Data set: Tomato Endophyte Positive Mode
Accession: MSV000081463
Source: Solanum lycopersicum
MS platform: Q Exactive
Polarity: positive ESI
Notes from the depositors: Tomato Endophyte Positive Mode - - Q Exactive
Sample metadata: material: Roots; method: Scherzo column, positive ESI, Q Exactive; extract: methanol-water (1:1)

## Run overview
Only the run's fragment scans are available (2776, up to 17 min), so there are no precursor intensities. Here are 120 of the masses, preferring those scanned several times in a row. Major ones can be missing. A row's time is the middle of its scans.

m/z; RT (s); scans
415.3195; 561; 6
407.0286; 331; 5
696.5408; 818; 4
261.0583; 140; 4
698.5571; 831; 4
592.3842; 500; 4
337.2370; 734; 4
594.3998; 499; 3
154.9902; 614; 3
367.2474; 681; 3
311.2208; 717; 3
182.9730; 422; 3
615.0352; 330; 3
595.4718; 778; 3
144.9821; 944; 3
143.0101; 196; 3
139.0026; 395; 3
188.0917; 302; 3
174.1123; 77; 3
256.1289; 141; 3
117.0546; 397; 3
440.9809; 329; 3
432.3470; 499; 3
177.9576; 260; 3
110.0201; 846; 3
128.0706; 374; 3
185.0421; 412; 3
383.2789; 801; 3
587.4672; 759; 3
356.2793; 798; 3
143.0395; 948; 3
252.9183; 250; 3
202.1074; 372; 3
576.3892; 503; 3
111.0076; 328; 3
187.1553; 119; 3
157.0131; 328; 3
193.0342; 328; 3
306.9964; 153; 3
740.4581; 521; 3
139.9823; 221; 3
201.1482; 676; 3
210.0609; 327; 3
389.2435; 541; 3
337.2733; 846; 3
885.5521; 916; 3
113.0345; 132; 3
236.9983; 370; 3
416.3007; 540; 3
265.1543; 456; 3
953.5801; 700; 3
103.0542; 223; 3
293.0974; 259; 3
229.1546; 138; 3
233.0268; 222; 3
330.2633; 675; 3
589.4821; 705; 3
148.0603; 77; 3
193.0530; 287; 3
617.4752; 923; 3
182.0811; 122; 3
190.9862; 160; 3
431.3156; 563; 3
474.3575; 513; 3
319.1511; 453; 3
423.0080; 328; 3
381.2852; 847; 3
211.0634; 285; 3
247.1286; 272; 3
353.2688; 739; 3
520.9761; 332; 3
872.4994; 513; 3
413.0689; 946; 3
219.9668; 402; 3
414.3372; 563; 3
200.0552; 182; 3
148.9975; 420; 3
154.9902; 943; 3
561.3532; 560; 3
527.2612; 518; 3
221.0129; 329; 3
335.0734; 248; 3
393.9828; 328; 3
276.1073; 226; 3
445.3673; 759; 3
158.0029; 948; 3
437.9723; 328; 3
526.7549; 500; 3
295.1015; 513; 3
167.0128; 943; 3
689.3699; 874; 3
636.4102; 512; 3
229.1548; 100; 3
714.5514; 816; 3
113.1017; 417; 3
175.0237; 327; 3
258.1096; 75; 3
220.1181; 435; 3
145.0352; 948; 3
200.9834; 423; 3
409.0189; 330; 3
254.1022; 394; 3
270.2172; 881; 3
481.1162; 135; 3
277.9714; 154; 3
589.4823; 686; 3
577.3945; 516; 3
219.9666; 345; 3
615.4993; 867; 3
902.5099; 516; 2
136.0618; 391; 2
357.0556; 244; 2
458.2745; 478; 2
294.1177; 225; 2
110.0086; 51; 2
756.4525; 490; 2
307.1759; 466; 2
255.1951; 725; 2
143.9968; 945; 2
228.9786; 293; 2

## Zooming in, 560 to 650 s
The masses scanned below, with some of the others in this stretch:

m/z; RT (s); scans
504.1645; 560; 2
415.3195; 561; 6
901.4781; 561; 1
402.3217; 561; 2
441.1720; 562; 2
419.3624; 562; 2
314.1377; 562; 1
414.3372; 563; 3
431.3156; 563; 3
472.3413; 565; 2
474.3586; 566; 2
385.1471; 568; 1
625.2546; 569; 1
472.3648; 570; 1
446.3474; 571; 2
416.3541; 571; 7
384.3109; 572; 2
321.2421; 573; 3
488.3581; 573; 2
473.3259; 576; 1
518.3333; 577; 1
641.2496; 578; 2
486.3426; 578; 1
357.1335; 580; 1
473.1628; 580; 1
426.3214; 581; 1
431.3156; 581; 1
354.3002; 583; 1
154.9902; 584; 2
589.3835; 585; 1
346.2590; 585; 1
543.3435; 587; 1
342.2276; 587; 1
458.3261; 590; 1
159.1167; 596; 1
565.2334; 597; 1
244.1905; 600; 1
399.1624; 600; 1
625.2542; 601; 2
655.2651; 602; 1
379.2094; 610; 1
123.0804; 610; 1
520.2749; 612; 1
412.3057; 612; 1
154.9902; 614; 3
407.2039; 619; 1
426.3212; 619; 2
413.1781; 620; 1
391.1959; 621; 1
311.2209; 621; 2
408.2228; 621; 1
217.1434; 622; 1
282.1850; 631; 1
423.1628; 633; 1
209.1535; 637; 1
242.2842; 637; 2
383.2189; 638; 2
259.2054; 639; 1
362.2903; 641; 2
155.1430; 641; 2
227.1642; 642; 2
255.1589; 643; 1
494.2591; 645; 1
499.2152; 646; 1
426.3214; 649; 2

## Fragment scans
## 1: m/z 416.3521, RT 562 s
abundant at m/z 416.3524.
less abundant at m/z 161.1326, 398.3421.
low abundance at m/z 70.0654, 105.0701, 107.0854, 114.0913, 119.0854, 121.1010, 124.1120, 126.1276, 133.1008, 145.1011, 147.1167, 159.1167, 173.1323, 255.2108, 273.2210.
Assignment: Level 2: Tomatidine | C27H45NO2 | [M+H]+ | C12CC3OC4(CCC(C)CN4)C(C)C3C1(C)CCC1C2CCC2CC(O)CCC21C. (Lipids and lipid-like molecules / Steroids and steroid derivatives)

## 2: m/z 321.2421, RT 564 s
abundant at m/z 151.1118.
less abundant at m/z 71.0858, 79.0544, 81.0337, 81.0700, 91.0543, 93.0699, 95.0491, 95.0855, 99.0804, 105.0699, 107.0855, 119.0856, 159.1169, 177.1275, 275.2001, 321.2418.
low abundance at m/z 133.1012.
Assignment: Level 3: related to FA 18:3;O, with +C2H2 (+26.0157 Da). Likely C20H32O3, observed as [M+H]+. Likely change: C2H2 more (two carbons and a double bond). The formula is firmer than the structure.

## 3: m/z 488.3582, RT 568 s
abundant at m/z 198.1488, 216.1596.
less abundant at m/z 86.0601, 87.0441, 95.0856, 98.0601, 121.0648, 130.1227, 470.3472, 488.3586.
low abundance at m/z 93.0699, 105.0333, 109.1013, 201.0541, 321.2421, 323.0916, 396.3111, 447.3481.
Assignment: Tentative composition C26H50NO7+.

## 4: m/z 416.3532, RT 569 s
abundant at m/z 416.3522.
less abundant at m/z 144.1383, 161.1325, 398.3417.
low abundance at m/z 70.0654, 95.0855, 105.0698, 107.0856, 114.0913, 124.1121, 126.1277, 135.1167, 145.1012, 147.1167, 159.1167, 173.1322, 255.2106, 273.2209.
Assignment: Tentative: Tomatidine (C27H45NO2, [M+H]+), CC1CCC2(NC1)OC1CC3C4CCC5CC(O)CCC5(C)C4CCC3(C)C1C2C, or a close isomer. (Lipids and lipid-like molecules > Steroids and steroid derivatives)

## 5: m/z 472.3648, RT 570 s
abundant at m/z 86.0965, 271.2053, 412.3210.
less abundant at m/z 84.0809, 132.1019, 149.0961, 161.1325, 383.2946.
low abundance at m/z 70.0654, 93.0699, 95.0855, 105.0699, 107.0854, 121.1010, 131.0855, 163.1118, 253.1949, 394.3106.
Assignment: Fragments with one fitting formula: 161.1325 C12H17+, 149.0961 C10H13O+, 132.1019 C6H14NO2+, 86.0965 C5H12N+, 84.0809 C5H10N+. No formula scored well. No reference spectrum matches.

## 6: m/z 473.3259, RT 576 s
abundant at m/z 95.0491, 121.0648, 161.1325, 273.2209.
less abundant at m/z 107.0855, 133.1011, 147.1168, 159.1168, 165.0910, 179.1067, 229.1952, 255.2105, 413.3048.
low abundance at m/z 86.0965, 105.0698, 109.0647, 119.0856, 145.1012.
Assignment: Tentative composition C29H45O5+.

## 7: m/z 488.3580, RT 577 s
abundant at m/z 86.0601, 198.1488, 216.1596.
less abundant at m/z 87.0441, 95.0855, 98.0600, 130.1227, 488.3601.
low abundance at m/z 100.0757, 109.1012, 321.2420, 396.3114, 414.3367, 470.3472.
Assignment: Tentative composition C26H50NO7+.

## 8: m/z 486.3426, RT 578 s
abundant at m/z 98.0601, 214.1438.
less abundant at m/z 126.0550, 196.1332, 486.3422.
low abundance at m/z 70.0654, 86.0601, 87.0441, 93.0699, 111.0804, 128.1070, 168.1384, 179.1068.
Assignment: Tentative composition C26H48NO7+.
Ranked candidates for C26H47NO7 [M+H]+: [(2S,3S,4R)-2-acetamido-3,4-diacetyloxyoctadecyl] acetate, CCCCCCCCCCCCCCC(OC(C)=O)C(OC(C)=O)C(COC(C)=O)NC(C)=O 36%; not listed 64%

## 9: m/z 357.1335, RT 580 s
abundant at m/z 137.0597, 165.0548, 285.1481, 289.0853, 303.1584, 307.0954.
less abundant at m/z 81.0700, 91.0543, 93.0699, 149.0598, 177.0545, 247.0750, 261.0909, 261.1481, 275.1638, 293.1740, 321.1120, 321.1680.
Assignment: Losses from the precursor: 2 H2O to 321.1120. Tentative composition C20H21O6+.
Ranked candidates for C20H20O6 [M+H]+: Balanophonin, COc1cc(C2Oc3c(OC)cc(C=CC=O)cc3C2CO)ccc1O 21%; not listed 79%

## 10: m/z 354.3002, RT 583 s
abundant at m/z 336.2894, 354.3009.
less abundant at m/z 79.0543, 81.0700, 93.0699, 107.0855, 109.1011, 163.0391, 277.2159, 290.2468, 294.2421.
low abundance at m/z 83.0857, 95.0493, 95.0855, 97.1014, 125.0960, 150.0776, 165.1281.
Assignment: Composition C21H40NO3+; not identified further.

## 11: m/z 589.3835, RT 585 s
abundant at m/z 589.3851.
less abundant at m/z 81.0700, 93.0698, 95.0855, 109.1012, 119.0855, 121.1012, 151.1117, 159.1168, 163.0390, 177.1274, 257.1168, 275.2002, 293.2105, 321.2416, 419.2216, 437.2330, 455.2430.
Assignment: Fragments with one fitting formula: 151.1117 C10H15O+, 119.0855 C9H11+, 109.1012 C8H13+, 95.0855 C7H11+, 81.0700 C6H9+. Formula candidates: C33H53N2O7+, score 0.72. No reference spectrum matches.

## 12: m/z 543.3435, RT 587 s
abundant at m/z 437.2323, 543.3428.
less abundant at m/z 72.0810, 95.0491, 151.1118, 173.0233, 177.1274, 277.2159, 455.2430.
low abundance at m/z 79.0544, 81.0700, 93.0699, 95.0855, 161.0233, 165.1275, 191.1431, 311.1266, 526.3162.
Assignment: Fragments with one fitting formula: 151.1118 C10H15O+, 95.0855 C7H11+, 95.0491 C6H7O+, 81.0700 C6H9+, 72.0810 C4H10N+. No formula scored well. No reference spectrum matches.

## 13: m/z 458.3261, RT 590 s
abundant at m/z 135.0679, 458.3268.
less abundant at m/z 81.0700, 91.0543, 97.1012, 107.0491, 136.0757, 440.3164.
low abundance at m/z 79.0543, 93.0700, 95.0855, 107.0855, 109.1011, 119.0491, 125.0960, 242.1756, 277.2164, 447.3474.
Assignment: Composition C28H44NO4+; not identified further.

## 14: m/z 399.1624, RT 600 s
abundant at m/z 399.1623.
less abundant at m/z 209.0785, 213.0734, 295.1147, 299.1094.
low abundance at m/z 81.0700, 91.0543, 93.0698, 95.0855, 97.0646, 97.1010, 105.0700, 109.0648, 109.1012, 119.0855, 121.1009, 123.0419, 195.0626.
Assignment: Likely formula C17H28O9 ([M+Na]+, ion C17H28NaO9+). Likely class: Carboxylic acids and derivatives.
Ranked candidates for C17H28O9 [M+Na]+: COC(=O)CC(C)OC(=O)CC(C)OC(=O)CC(C)OC(=O)CC(C)O (in silico) 15%; not listed 85%

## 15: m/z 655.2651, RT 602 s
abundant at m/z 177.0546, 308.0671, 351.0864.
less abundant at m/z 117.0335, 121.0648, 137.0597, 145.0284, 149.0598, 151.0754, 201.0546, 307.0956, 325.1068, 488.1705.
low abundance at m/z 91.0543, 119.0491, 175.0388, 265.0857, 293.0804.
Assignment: Likely formula C37H38N2O9 ([M+H]+, ion C37H39N2O9+).
Ranked candidates for C37H38N2O9 [M+H]+: COc1cc(C=C(Oc2ccc(C=CC(=O)NCCc3ccc(O)c(OC)c3)cc2OC)C(=O)NCCc2ccc(O)cc2)ccc1O (in silico) 15%; not listed 85%

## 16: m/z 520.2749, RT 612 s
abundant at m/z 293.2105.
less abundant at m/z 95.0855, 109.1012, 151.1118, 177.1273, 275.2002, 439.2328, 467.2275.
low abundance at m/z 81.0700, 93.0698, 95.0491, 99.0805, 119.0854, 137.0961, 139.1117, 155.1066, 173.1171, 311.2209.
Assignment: Likely formula C24H38O11 ([M+NH4]+, ion C24H42NO11+).

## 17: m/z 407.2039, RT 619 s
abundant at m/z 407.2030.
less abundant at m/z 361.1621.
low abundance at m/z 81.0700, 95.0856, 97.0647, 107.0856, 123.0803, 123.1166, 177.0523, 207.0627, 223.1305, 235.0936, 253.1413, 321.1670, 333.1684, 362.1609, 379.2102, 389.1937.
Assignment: Likely formula C20H32O7 ([M+Na]+, ion C20H32NaO7+).

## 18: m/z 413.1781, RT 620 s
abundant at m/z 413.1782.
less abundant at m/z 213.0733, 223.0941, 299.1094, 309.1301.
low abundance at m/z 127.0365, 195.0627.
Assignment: Likely formula C18H30O9 ([M+Na]+, ion C18H30NaO9+). Likely class: Carboxylic acids and derivatives.
Ranked candidates for C18H30O9 [M+Na]+: CCOC(=O)CC(C)OC(=O)CC(C)OC(=O)CC(C)OC(=O)CC(C)O (in silico) 16%; not listed 84%

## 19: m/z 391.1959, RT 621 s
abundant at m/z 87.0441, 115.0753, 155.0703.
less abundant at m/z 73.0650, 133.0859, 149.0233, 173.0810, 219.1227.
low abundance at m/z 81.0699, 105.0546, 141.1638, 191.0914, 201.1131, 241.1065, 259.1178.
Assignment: Elutes with scan 18, and the two masses fit one molecule, C18H30O9, as [M+Na]+ there and [M+H]+ here. The ion is then C18H31O9+.

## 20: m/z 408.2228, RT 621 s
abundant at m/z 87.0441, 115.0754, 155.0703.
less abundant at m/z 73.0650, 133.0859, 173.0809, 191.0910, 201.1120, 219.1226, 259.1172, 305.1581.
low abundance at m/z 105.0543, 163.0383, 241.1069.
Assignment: Elutes with scan 18, and the two masses fit one molecule, C18H30O9, as [M+Na]+ there and [M+NH4]+ here. The ion is then C18H34NO9+.
Ranked candidates for C18H30O9 [M+NH4]+: CCOC(=O)CC(C)OC(=O)CC(C)OC(=O)CC(C)OC(=O)CC(C)O (in silico) 21%; not listed 79%

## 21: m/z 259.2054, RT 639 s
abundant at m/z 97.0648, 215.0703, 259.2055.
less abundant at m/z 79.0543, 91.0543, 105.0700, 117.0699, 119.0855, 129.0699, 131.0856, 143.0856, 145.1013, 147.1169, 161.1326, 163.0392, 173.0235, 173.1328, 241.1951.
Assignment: Composition C18H27O+; not identified further.

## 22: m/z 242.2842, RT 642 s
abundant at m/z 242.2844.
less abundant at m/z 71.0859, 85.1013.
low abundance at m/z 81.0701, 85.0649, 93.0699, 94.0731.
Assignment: Composition C16H36N+; not identified further. Likely class: Organonitrogen compounds.

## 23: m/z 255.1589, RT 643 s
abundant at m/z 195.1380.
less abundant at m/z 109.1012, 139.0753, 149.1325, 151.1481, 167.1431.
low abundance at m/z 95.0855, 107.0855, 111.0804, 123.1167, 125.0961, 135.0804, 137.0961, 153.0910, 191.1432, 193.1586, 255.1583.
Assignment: Composition C14H23O4+; not identified further.

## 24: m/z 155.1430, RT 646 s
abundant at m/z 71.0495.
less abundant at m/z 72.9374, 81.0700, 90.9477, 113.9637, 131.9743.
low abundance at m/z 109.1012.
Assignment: Likely formula C10H18O ([M+H]+, ion C10H19O+).
Ranked candidates for C10H18O [M+H]+: dec-3-en-2-one, CCCCCCC=CC(C)=O 36%; dec-2-enal, CCCCCCCC=CC=O 8%; Linalool, C=CC(C)(O)CCC=C(C)C 8%; not listed 48%

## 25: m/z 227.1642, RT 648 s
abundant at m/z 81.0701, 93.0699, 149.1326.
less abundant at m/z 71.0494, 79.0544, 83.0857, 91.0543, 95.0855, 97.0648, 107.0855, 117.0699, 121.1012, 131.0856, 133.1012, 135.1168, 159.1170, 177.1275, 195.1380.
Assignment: Composition C13H23O3+; not identified further.

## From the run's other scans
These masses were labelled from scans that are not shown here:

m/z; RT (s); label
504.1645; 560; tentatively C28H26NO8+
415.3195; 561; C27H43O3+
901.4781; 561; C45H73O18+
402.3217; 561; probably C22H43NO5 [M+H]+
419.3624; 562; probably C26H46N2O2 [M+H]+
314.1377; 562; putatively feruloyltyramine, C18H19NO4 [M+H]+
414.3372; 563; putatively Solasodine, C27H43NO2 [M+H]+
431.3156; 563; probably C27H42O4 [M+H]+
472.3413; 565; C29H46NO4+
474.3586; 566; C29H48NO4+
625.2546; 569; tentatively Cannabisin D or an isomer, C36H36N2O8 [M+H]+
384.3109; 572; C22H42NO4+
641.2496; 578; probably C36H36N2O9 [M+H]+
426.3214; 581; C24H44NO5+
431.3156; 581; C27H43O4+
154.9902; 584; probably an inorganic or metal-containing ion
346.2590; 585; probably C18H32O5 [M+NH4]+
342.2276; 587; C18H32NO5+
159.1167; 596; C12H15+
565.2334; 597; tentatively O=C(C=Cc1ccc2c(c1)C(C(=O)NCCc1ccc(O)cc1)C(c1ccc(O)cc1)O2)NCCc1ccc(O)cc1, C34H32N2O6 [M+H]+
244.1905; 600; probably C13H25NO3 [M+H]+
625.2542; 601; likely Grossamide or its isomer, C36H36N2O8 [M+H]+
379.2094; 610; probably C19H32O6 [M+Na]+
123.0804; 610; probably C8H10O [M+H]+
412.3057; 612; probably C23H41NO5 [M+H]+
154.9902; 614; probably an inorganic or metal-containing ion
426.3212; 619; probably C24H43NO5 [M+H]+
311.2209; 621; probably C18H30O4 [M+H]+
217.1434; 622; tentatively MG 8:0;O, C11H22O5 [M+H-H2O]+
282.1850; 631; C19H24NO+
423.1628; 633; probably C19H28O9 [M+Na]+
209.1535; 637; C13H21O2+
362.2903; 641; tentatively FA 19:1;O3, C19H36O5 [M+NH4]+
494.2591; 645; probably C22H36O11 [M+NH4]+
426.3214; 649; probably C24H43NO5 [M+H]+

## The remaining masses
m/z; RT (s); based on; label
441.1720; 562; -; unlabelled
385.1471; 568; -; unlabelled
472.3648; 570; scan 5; unlabelled
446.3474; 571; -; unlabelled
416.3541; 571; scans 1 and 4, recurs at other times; putatively Tomatidine, C27H45NO2 [M+H]+ (perhaps background, or a peak's tail)
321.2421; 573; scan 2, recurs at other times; probably C20H32O3 [M+H]+ (perhaps background, or a peak's tail)
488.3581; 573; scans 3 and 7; tentatively C26H50NO7+
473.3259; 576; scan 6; tentatively C29H45O5+
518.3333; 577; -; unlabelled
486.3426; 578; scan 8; tentatively C26H48NO7+, in a PEG-type series, so probably a contaminant
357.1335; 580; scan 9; tentatively C20H21O6+
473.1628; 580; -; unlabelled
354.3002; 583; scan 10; C21H40NO3+
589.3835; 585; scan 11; unlabelled
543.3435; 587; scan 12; unlabelled
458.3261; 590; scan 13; C28H44NO4+
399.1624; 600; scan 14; probably C17H28O9 [M+Na]+
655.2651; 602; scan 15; probably C37H38N2O9 [M+H]+
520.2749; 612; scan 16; probably C24H38O11 [M+NH4]+
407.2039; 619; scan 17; probably C20H32O7 [M+Na]+
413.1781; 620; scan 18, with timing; probably [M+Na]+ of the molecule that gives 391.1959 (C18H30O9)
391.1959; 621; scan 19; probably C18H30O9 [M+H]+
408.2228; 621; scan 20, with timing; probably [M+NH4]+ of the molecule that gives 391.1959 (C18H30O9)
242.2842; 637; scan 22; C16H36N+
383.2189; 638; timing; probably [M+K]+ of the molecule that gives 362.2903 (tentatively FA 19:1;O3)
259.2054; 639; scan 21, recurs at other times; C18H27O+ (perhaps background, or a peak's tail)
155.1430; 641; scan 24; probably C10H18O [M+H]+
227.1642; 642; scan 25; C13H23O3+
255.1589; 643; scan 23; C14H23O4+
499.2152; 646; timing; probably [M+Na]+ of the molecule that gives 494.2591 (C22H36O11)

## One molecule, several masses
- At 621 s, 3 masses probably come from one molecule, C18H30O9: 391.1959 [M+H]+, 413.1781 [M+Na]+ and 408.2228 [M+NH4]+.
- At 641 s, 2 masses probably come from one molecule, tentatively FA 19:1;O3 (C19H36O5): 362.2903 [M+NH4]+ and 383.2189 [M+K]+.
- At 645 s, 2 masses probably come from one molecule, C22H36O11: 494.2591 [M+NH4]+ and 499.2152 [M+Na]+.